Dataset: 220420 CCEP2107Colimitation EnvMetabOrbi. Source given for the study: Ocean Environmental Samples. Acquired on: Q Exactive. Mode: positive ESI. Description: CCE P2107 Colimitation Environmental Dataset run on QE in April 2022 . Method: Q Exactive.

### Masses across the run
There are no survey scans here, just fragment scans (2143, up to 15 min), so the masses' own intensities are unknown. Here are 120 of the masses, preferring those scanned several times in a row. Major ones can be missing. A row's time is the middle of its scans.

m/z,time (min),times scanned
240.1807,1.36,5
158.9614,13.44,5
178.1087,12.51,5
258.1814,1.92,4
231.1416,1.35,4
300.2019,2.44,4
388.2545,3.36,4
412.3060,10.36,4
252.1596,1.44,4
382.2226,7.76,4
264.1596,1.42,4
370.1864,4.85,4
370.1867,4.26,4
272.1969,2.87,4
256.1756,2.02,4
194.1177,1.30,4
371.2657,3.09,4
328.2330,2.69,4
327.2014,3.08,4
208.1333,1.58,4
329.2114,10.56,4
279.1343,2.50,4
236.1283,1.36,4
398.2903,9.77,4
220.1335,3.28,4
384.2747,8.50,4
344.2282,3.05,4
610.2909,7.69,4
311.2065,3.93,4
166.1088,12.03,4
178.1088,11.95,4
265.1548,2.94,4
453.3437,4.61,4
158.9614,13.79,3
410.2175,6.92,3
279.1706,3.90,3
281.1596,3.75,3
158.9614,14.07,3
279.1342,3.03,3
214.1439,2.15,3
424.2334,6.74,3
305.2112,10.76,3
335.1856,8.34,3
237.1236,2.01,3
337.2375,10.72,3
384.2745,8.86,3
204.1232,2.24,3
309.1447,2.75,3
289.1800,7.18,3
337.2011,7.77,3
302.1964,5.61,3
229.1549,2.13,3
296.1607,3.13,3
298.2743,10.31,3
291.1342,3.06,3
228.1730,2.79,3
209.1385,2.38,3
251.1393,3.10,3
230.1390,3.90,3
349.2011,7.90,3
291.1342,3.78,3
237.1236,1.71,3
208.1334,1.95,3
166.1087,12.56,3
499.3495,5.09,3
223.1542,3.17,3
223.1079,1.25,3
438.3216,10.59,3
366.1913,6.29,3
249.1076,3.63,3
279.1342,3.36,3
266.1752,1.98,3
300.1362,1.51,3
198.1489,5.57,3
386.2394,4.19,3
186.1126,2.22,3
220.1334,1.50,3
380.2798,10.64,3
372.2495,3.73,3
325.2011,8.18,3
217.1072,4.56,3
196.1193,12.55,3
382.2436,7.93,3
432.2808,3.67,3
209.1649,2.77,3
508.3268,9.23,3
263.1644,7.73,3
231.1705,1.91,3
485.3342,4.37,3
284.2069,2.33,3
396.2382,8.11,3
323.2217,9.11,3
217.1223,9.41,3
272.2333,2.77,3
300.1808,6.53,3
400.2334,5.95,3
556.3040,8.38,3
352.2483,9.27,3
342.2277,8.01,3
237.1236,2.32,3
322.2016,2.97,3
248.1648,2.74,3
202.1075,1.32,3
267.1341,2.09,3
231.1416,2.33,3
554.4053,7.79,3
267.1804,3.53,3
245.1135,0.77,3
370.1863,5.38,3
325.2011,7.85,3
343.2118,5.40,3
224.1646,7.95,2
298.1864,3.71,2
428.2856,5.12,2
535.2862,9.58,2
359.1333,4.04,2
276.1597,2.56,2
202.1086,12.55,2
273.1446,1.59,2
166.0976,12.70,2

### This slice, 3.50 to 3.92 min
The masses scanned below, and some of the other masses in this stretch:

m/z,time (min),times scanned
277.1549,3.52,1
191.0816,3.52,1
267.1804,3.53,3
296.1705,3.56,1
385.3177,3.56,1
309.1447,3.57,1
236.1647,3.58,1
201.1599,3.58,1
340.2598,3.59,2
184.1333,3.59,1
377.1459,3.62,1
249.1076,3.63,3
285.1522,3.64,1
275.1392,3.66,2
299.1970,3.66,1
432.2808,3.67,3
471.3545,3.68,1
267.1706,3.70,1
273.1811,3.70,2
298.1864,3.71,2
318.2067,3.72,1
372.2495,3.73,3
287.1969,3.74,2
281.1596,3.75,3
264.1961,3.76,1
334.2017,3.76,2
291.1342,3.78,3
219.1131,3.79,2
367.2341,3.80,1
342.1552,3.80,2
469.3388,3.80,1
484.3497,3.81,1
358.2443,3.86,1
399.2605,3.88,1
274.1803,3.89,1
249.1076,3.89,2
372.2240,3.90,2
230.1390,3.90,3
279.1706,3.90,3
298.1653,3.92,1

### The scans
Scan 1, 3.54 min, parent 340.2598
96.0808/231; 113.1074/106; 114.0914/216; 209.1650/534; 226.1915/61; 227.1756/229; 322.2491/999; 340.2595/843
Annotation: The ion is C18H34N3O3+. Confidence 0.99.
Assigned peaks:
  m/z 96.0808 C6H10N+
  m/z 113.1074 C6H13N2+
  m/z 114.0914 C6H12NO+
  m/z 209.1650 C12H21N2O+ (loss of C6H13NO2)
  m/z 226.1915 C12H24N3O+ (loss of C6H10O2)
  m/z 227.1756 C12H23N2O2+ (loss of C6H11NO)
  m/z 322.2491 C18H32N3O2+ (loss of H2O)
  m/z 340.2595 C18H34N3O3+ (precursor)

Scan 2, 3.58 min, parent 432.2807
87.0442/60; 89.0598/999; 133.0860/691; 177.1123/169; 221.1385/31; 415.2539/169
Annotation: [M+NH4]+ of C18H38O10, probably Nonaethylene glycol, OCCOCCOCCOCCOCCOCCOCCOCCOCCO. Confidence 0.88.
Assigned peaks:
  m/z 87.0442 C4H7O2+
  m/z 89.0598 C4H9O2+ (piece *CCOCCO)
  m/z 177.1123 C8H17O4+ (piece *CCOCCOCCOCCO)
  m/z 415.2539 C18H39O10+ (loss of NH3)
Ranked candidates for C18H38O10 [M+NH4]+:
  Nonaethylene glycol, OCCOCCOCCOCCOCCOCCOCCOCCOCCO: 88%
  other: 12%

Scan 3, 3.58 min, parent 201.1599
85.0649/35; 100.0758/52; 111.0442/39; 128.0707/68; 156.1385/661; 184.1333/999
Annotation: The ion is C10H21N2O2+. Confidence 1.00. Likely class: Fatty Acyls.
Assigned peaks:
  m/z 100.0758 C5H10NO+ (loss of C5H11NO)
  m/z 128.0707 C6H10NO2+ (loss of C4H11N)
  m/z 156.1385 C9H18NO+ (loss of CH3NO)
  m/z 184.1333 C10H18NO2+ (loss of NH3)

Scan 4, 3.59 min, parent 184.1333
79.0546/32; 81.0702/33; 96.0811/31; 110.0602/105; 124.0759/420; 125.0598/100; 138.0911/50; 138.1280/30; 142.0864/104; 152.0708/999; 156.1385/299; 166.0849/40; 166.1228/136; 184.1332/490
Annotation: The ion is C10H18NO2+. Confidence 1.00.
Assigned peaks:
  m/z 110.0602 C6H8NO+ (loss of C4H10O)
  m/z 124.0759 C7H10NO+ (loss of C3H8O)
  m/z 125.0598 C7H9O2+ (loss of C3H9N)
  m/z 138.0911 C8H12NO+ (loss of C2H6O)
  m/z 142.0864 C7H12NO2+ (loss of C3H6)
  m/z 156.1385 C9H18NO+ (loss of CO)
  m/z 166.1228 C10H16NO+ (loss of H2O)
  m/z 184.1332 C10H18NO2+ (precursor)

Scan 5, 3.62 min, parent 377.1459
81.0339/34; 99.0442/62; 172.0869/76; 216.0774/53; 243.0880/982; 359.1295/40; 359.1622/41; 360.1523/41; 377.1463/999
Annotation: Level 3: C17H20N4O6 | [M+H]+ | Riboflavin or isomer | n1c(O)c2nc3cc(C)c(C)cc3n(CC(O)C(O)C(O)CO)c-2nc1=O. (Organoheterocyclic compounds > Pteridines and derivatives).
Assigned peaks:
  m/z 81.0339 C5H5O+
  m/z 99.0442 C5H7O2+
  m/z 172.0869 C10H10N3+
  m/z 216.0774 C11H10N3O2+ (loss of C6H11NO4)
  m/z 243.0880 C12H11N4O2+ (loss of C5H10O4)
  m/z 377.1463 C17H21N4O6+ (precursor)

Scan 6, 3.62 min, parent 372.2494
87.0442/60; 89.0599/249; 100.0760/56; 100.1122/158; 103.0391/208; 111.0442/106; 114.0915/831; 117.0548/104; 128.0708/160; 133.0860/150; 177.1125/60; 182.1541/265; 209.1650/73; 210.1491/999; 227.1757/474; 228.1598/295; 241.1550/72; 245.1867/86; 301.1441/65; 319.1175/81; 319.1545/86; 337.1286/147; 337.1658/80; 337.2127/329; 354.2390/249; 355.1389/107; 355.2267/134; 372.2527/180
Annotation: C18H34N3O5+; most likely C18H33N3O5 as [M+H]+. No structure assigned. Confidence 0.82.
Assigned peaks:
  m/z 87.0442 C4H7O2+
  m/z 100.0760 C5H10NO+
  m/z 100.1122 C6H14N+
  m/z 103.0391 C4H7O3+
  m/z 111.0442 C6H7O2+
  m/z 114.0915 C6H12NO+
  m/z 117.0548 C5H9O3+
  m/z 128.0708 C6H10NO2+
  m/z 182.1541 C11H20NO+ (loss of C7H14N2O4)
  m/z 209.1650 C12H21N2O+ (loss of C6H13NO4)
  m/z 210.1491 C12H20NO2+ (loss of C6H14N2O3)
  m/z 227.1757 C12H23N2O2+ (loss of C6H11NO3)
  m/z 228.1598 C12H22NO3+ (loss of C6H12N2O2)
  m/z 241.1550 C12H21N2O3+ (loss of C6H13NO2)
  m/z 245.1867 C12H25N2O3+ (loss of C6H9NO2)
  m/z 337.2127 C18H29N2O4+ (loss of H2O + NH3)
  m/z 354.2390 C18H32N3O4+ (loss of H2O)
  m/z 372.2527 C18H34N3O5+ (precursor)

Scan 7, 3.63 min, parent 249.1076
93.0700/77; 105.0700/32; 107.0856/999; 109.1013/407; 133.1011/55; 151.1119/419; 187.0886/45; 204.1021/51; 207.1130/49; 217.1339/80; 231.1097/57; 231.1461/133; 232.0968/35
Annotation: By mass alone: 109.1013 C8H13+, 107.0856 C8H11+, 93.0700 C7H9+. No confident formula. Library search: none.

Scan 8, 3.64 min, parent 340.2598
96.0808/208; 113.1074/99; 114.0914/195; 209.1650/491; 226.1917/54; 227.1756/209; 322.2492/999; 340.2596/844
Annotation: [M+H]+ of C18H33N3O3, probably O=C1CCCCCNC(=O)CCCCCNC(=O)CCCCCN1. Confidence 0.75. Likely class: Lactams.
Assigned peaks:
  m/z 96.0808 C6H10N+
  m/z 113.1074 C6H13N2+
  m/z 114.0914 C6H12NO+
  m/z 209.1650 C12H21N2O+ (loss of C6H13NO2)
  m/z 226.1917 C12H24N3O+ (loss of C6H10O2)
  m/z 227.1756 C12H23N2O2+ (loss of C6H11NO)
  m/z 322.2492 C18H32N3O2+ (loss of H2O)
  m/z 340.2596 C18H34N3O3+ (precursor)
Ranked candidates for C18H33N3O3 [M+H]+:
  O=C1CCCCCNC(=O)CCCCCNC(=O)CCCCCN1: 75%
  other: 25%

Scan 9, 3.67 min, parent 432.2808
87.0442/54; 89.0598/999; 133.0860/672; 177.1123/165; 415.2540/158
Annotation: [M+NH4]+ of C18H38O10, probably Nonaethylene glycol, OCCOCCOCCOCCOCCOCCOCCOCCOCCO. Confidence 0.88.
Assigned peaks:
  m/z 87.0442 C4H7O2+
  m/z 89.0598 C4H9O2+ (piece *CCOCCO)
  m/z 177.1123 C8H17O4+ (piece *CCOCCOCCOCCO)
  m/z 415.2540 C18H39O10+ (loss of NH3)
Ranked candidates for C18H38O10 [M+NH4]+:
  Nonaethylene glycol, OCCOCCOCCOCCOCCOCCOCCOCCOCCO: 88%
  other: 12%

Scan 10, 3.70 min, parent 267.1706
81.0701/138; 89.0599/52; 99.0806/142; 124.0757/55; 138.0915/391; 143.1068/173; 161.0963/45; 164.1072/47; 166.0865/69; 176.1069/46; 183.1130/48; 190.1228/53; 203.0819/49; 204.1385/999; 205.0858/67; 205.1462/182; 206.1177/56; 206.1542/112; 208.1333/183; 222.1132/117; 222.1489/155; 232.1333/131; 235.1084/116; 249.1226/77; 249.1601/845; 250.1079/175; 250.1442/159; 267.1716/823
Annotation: The ion is C14H23N2O3+. Confidence 1.00.
Assigned peaks:
  m/z 81.0701 C6H9+ (loss of C8H14N2O3)
  m/z 99.0806 C6H11O+ (loss of C8H12N2O2)
  m/z 124.0757 C7H10NO+ (loss of C7H13NO2)
  m/z 138.0915 C8H12NO+ (loss of C6H11NO2)
  m/z 143.1068 C8H15O2+ (loss of C6H8N2O)
  m/z 161.0963 C11H13O+ (loss of C3H10N2O2)
  m/z 164.1072 C10H14NO+ (loss of C4H9NO2)
  m/z 166.0865 C9H12NO2+ (loss of C5H11NO)
  m/z 176.1069 C11H14NO+ (loss of C3H9NO2)
  m/z 183.1130 C9H15N2O2+ (loss of C5H8O)
  m/z 190.1228 C12H16NO+ (loss of C2H7NO2)
  m/z 204.1385 C13H18NO+ (loss of CH5NO2)
  m/z 205.1462 C13H19NO+•
  m/z 206.1177 C12H16NO2+ (loss of C2H7NO)
  m/z 206.1542 C13H20NO+ (loss of CH3NO2)
  m/z 208.1333 C12H18NO2+ (loss of C2H5NO)
  m/z 222.1132 C12H16NO3+ (loss of C2H7N)
  m/z 222.1489 C13H20NO2+ (loss of CH3NO)
  m/z 232.1333 C14H18NO2+ (loss of H2O + NH3)
  m/z 249.1601 C14H21N2O2+ (loss of H2O)
  m/z 250.1442 C14H20NO3+ (loss of NH3)
  m/z 267.1716 C14H23N2O3+ (precursor)

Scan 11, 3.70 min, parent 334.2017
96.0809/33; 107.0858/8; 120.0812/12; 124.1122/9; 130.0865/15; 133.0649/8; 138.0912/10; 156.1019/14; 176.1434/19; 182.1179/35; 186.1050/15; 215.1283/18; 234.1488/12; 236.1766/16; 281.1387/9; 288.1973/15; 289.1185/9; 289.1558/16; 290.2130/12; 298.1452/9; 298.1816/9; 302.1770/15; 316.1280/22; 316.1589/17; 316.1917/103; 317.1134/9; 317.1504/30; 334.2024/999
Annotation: [M+H]+ of C19H27NO4; best candidate, uncertain: Drotebanol, COc1ccc2c(c1OC)C13CCN(C)C(C2)C1(O)CCC(O)C3. Confidence 0.51.
Assigned peaks:
  m/z 96.0809 C6H10N+
  m/z 107.0858 C8H11+
  m/z 120.0812 C8H10N+
  m/z 124.1122 C8H14N+
  m/z 130.0865 C6H12NO2+
  m/z 133.0649 C9H9O+
  m/z 138.0912 C8H12NO+ (loss of C11H16O3)
  m/z 156.1019 C8H14NO2+ (loss of C11H14O2)
  m/z 176.1434 C12H18N+ (loss of C7H10O4)
  m/z 182.1179 C10H16NO2+ (loss of C9H12O2)
  m/z 186.1050 C13H14O+•
  m/z 215.1283 C11H19O4+ (loss of C8H9N)
  m/z 234.1488 C14H20NO2+ (loss of C5H8O2)
  m/z 236.1766 C15H24O2+•
  m/z 316.1917 C19H26NO3+ (loss of H2O)
  m/z 334.2024 C19H28NO4+ (precursor)
Ranked candidates for C19H27NO4 [M+H]+:
  Drotebanol, COc1ccc2c(c1OC)C13CCN(C)C(C2)C1(O)CCC(O)C3: 51%
  CC1=CC(C2CCCN2CCCCC=C2CC(C)C(=O)O2)OC1=O (in silico): 3%
  other: 46%

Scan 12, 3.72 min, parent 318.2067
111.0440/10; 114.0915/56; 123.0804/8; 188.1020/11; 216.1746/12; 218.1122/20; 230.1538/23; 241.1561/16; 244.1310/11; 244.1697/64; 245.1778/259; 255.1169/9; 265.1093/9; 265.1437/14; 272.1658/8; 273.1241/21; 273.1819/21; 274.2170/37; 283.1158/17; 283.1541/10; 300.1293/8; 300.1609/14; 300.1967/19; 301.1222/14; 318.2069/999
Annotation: The ion is C19H28NO3+. Confidence 0.99.
Assigned peaks:
  m/z 114.0915 C6H12NO+
  m/z 216.1746 C15H22N+ (loss of C4H6O3)
  m/z 230.1538 C15H20NO+ (loss of C4H8O2)
  m/z 244.1697 C16H22NO+ (loss of C3H6O2)
  m/z 245.1778 C16H23NO+•
  m/z 274.2170 C18H28NO+ (loss of CO2)
  m/z 300.1967 C19H26NO2+ (loss of H2O)
  m/z 318.2069 C19H28NO3+ (precursor)

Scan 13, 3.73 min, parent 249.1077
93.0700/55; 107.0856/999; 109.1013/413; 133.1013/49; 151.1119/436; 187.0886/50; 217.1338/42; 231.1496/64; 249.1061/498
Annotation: By mass alone: 109.1013 C8H13+, 107.0856 C8H11+, 93.0700 C7H9+. No confident formula. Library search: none.

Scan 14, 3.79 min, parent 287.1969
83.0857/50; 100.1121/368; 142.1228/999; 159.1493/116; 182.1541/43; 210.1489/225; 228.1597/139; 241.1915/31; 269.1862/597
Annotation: C14H27N2O4+; most likely C14H26N2O4 as [M+H]+. No structure assigned. Confidence 0.96. Likely class: Fatty Acyls.
Assigned peaks:
  m/z 83.0857 C6H11+
  m/z 100.1121 C6H14N+ (loss of C8H13NO4)
  m/z 142.1228 C8H16NO+ (loss of C6H11NO3)
  m/z 159.1493 C8H19N2O+ (loss of C6H8O3)
  m/z 182.1541 C11H20NO+ (loss of C3H7NO3)
  m/z 210.1489 C12H20NO2+ (loss of C2H7NO2)
  m/z 228.1597 C12H22NO3+ (loss of C2H5NO)
  m/z 269.1862 C14H25N2O3+ (loss of H2O)
Ranked candidates for C14H26N2O4 [M+H]+:
  CC(=O)NCCCCCCNC(=O)CCCCC(=O)O (in silico): 17%
  other: 83%

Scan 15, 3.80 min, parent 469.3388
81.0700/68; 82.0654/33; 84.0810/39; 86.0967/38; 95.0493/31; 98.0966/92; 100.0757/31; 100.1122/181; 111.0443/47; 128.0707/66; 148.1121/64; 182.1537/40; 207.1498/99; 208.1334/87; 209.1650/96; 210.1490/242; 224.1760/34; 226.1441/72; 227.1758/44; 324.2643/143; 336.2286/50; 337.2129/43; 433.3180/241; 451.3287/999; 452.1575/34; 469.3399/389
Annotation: C24H45N4O5+; most likely C24H44N4O5 as [M+H]+. No structure assigned. Confidence 0.93. Likely class: Lactams.
Assigned peaks:
  m/z 81.0700 C6H9+
  m/z 98.0966 C6H12N+
  m/z 100.1122 C6H14N+
  m/z 111.0443 C6H7O2+
  m/z 128.0707 C6H10NO2+
  m/z 148.1121 C10H14N+
  m/z 207.1498 C12H19N2O+
  m/z 208.1334 C12H18NO2+
  m/z 209.1650 C12H21N2O+
  m/z 210.1490 C12H20NO2+
  m/z 226.1441 C12H20NO3+
  m/z 227.1758 C12H23N2O2+
  m/z 324.2643 C18H34N3O2+ (loss of C6H11NO3)
  m/z 336.2286 C18H30N3O3+ (loss of C6H15NO2)
  m/z 337.2129 C18H29N2O4+ (loss of C6H16N2O)
  m/z 433.3180 C24H41N4O3+ (loss of 2 H2O)
  m/z 451.3287 C24H43N4O4+ (loss of H2O)
  m/z 469.3399 C24H45N4O5+ (precursor)

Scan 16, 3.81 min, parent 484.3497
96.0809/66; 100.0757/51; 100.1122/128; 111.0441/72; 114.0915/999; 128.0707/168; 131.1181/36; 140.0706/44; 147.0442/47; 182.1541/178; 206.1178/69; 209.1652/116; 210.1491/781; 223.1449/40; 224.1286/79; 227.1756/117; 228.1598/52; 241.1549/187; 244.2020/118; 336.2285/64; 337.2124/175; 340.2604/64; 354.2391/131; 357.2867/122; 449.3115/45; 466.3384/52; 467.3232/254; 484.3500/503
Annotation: C24H46N5O5+; most likely C24H45N5O5 as [M+H]+. No structure assigned. Confidence 0.98.
Assigned peaks:
  m/z 96.0809 C6H10N+
  m/z 100.0757 C5H10NO+
  m/z 100.1122 C6H14N+
  m/z 111.0441 C6H7O2+
  m/z 114.0915 C6H12NO+
  m/z 128.0707 C6H10NO2+
  m/z 140.0706 C7H10NO2+
  m/z 147.0442 C9H7O2+
  m/z 182.1541 C11H20NO+
  m/z 206.1178 C12H16NO2+
  m/z 209.1652 C12H21N2O+
  m/z 210.1491 C12H20NO2+
  m/z 224.1286 C12H18NO3+
  m/z 227.1756 C12H23N2O2+
  m/z 228.1598 C12H22NO3+
  m/z 241.1549 C12H21N2O3+
  m/z 244.2020 C12H26N3O2+
  m/z 336.2285 C18H30N3O3+ (loss of C6H16N2O2)
  m/z 337.2124 C18H29N2O4+ (loss of C6H17N3O)
  m/z 340.2604 C18H34N3O3+ (loss of C6H12N2O2)
  m/z 354.2391 C18H32N3O4+ (loss of C6H14N2O)
  m/z 357.2867 C18H37N4O3+ (loss of C6H9NO2)
  m/z 449.3115 C24H41N4O4+ (loss of H2O + NH3)
  m/z 466.3384 C24H44N5O4+ (loss of H2O)
  m/z 467.3232 C24H43N4O5+ (loss of NH3)
  m/z 484.3500 C24H46N5O5+ (precursor)

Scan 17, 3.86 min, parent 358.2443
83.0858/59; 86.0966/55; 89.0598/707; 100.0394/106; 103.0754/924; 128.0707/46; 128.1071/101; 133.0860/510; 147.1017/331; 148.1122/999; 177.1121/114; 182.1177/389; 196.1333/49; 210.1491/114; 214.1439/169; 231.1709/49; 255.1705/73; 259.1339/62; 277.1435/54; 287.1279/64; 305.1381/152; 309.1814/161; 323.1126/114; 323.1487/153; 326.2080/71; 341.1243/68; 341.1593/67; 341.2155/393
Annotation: The ion is C15H36NO8+. Confidence 0.99. Likely class: Organooxygen compounds.
Assigned peaks:
  m/z 83.0858 C6H11+
  m/z 89.0598 C4H9O2+
  m/z 103.0754 C5H11O2+
  m/z 147.1017 C7H15O3+
  m/z 177.1121 C8H17O4+
  m/z 182.1177 C10H16NO2+
  m/z 196.1333 C11H18NO2+
  m/z 210.1491 C12H20NO2+

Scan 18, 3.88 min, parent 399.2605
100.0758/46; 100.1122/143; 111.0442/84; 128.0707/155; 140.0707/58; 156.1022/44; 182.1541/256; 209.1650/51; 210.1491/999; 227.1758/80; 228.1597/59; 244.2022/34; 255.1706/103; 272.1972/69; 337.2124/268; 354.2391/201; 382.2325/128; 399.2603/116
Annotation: C19H35N4O5+; most likely C19H34N4O5 as [M+H]+. No structure assigned. Confidence 0.89. Likely class: Carboxylic acids and derivatives.
Assigned peaks:
  m/z 100.0758 C5H10NO+
  m/z 100.1122 C6H14N+
  m/z 111.0442 C6H7O2+
  m/z 128.0707 C6H10NO2+
  m/z 140.0707 C7H10NO2+
  m/z 156.1022 C8H14NO2+
  m/z 182.1541 C11H20NO+
  m/z 209.1650 C12H21N2O+ (loss of C7H14N2O4)
  m/z 210.1491 C12H20NO2+ (loss of C7H15N3O3)
  m/z 227.1758 C12H23N2O2+ (loss of C7H12N2O3)
  m/z 228.1597 C12H22NO3+ (loss of C7H13N3O2)
  m/z 255.1706 C13H23N2O3+ (loss of C6H12N2O2)
  m/z 272.1972 C13H26N3O3+ (loss of C6H9NO2)
  m/z 337.2124 C18H29N2O4+ (loss of CH6N2O)
  m/z 354.2391 C18H32N3O4+ (loss of CH3NO)
  m/z 399.2603 C19H35N4O5+ (precursor)

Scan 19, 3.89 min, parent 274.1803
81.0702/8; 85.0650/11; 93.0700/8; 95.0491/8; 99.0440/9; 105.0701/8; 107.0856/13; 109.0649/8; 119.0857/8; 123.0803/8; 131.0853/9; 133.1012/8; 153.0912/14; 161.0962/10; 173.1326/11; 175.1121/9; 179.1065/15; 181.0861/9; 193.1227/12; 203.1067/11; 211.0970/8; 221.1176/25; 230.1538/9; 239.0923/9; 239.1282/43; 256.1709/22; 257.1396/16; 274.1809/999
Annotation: Ion formula probably C17H24NO2+. Confidence 0.84.
Assigned peaks:
  m/z 81.0702 C6H9+ (loss of C11H15NO2)
  m/z 85.0650 C5H9O+ (loss of C12H15NO)
  m/z 93.0700 C7H9+ (loss of C10H15NO2)
  m/z 95.0491 C6H7O+ (loss of C11H17NO)
  m/z 99.0440 C5H7O2+ (loss of C12H17N)
  m/z 105.0701 C8H9+ (loss of C9H15NO2)
  m/z 107.0856 C8H11+ (loss of C9H13NO2)
  m/z 109.0649 C7H9O+ (loss of C10H15NO)
  m/z 119.0857 C9H11+ (loss of C8H13NO2)
  m/z 123.0803 C8H11O+ (loss of C9H13NO)
  m/z 131.0853 C10H11+ (loss of C7H13NO2)
  m/z 153.0912 C9H13O2+ (loss of C8H11N)
  m/z 161.0962 C11H13O+ (loss of C6H11NO)
  m/z 173.1326 C13H17+ (loss of C4H7NO2)
  m/z 175.1121 C12H15O+ (loss of C5H9NO)
  m/z 179.1065 C11H15O2+ (loss of C6H9N)
  m/z 193.1227 C12H17O2+ (loss of C5H7N)
  m/z 203.1067 C13H15O2+ (loss of C4H9N)
  m/z 230.1538 C15H20NO+ (loss of C2H4O)
  m/z 256.1709 C17H22NO+ (loss of H2O)
  m/z 274.1809 C17H24NO2+ (precursor)

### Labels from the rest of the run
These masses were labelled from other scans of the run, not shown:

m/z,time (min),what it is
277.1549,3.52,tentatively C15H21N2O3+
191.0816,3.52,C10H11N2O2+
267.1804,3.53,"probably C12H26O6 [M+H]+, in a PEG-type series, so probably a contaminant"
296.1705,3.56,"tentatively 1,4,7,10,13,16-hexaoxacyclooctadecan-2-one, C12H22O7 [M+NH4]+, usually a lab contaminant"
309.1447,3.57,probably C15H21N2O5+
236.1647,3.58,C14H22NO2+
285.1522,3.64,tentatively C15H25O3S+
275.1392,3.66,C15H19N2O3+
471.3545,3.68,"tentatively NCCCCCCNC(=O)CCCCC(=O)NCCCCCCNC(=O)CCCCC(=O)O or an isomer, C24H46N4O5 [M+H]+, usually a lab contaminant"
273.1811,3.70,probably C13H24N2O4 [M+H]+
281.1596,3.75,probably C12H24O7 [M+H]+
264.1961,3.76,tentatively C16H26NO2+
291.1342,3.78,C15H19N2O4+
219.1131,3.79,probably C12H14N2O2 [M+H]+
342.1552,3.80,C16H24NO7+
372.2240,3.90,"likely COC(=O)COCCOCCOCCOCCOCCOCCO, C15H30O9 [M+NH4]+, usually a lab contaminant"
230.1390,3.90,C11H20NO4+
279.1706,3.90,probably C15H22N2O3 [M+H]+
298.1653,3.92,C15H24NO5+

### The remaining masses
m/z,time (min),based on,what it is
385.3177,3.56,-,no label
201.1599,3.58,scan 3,C10H21N2O2+
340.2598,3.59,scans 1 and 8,"likely O=C1CCCCCNC(=O)CCCCCNC(=O)CCCCCN1, C18H33N3O3 [M+H]+, usually a lab contaminant"
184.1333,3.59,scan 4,C10H18NO2+
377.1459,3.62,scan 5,"tentatively Riboflavin or an isomer, C17H20N4O6 [M+H]+"
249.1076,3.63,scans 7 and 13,no label
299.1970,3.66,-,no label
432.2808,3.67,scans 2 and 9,"likely Nonaethylene glycol, C18H38O10 [M+NH4]+, usually a lab contaminant"
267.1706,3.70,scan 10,C14H23N2O3+
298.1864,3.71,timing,probably [M+NH4]+ of the molecule that gives 281.1596 (C12H24O7)
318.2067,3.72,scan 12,C19H28NO3+
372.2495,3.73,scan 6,probably C18H33N3O5 [M+H]+
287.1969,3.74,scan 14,probably C14H26N2O4 [M+H]+
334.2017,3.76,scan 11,"tentatively Drotebanol, C19H27NO4 [M+H]+"
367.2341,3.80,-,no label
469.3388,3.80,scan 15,probably C24H44N4O5 [M+H]+
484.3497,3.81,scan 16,probably C24H45N5O5 [M+H]+
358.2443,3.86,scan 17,C15H36NO8+
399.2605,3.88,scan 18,probably C19H34N4O5 [M+H]+
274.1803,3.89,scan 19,tentatively C17H24NO2+
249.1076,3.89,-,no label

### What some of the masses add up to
- At 3.75 min, 2 masses probably come from one molecule, C12H24O7: 281.1596 [M+H]+ and 298.1864 [M+NH4]+.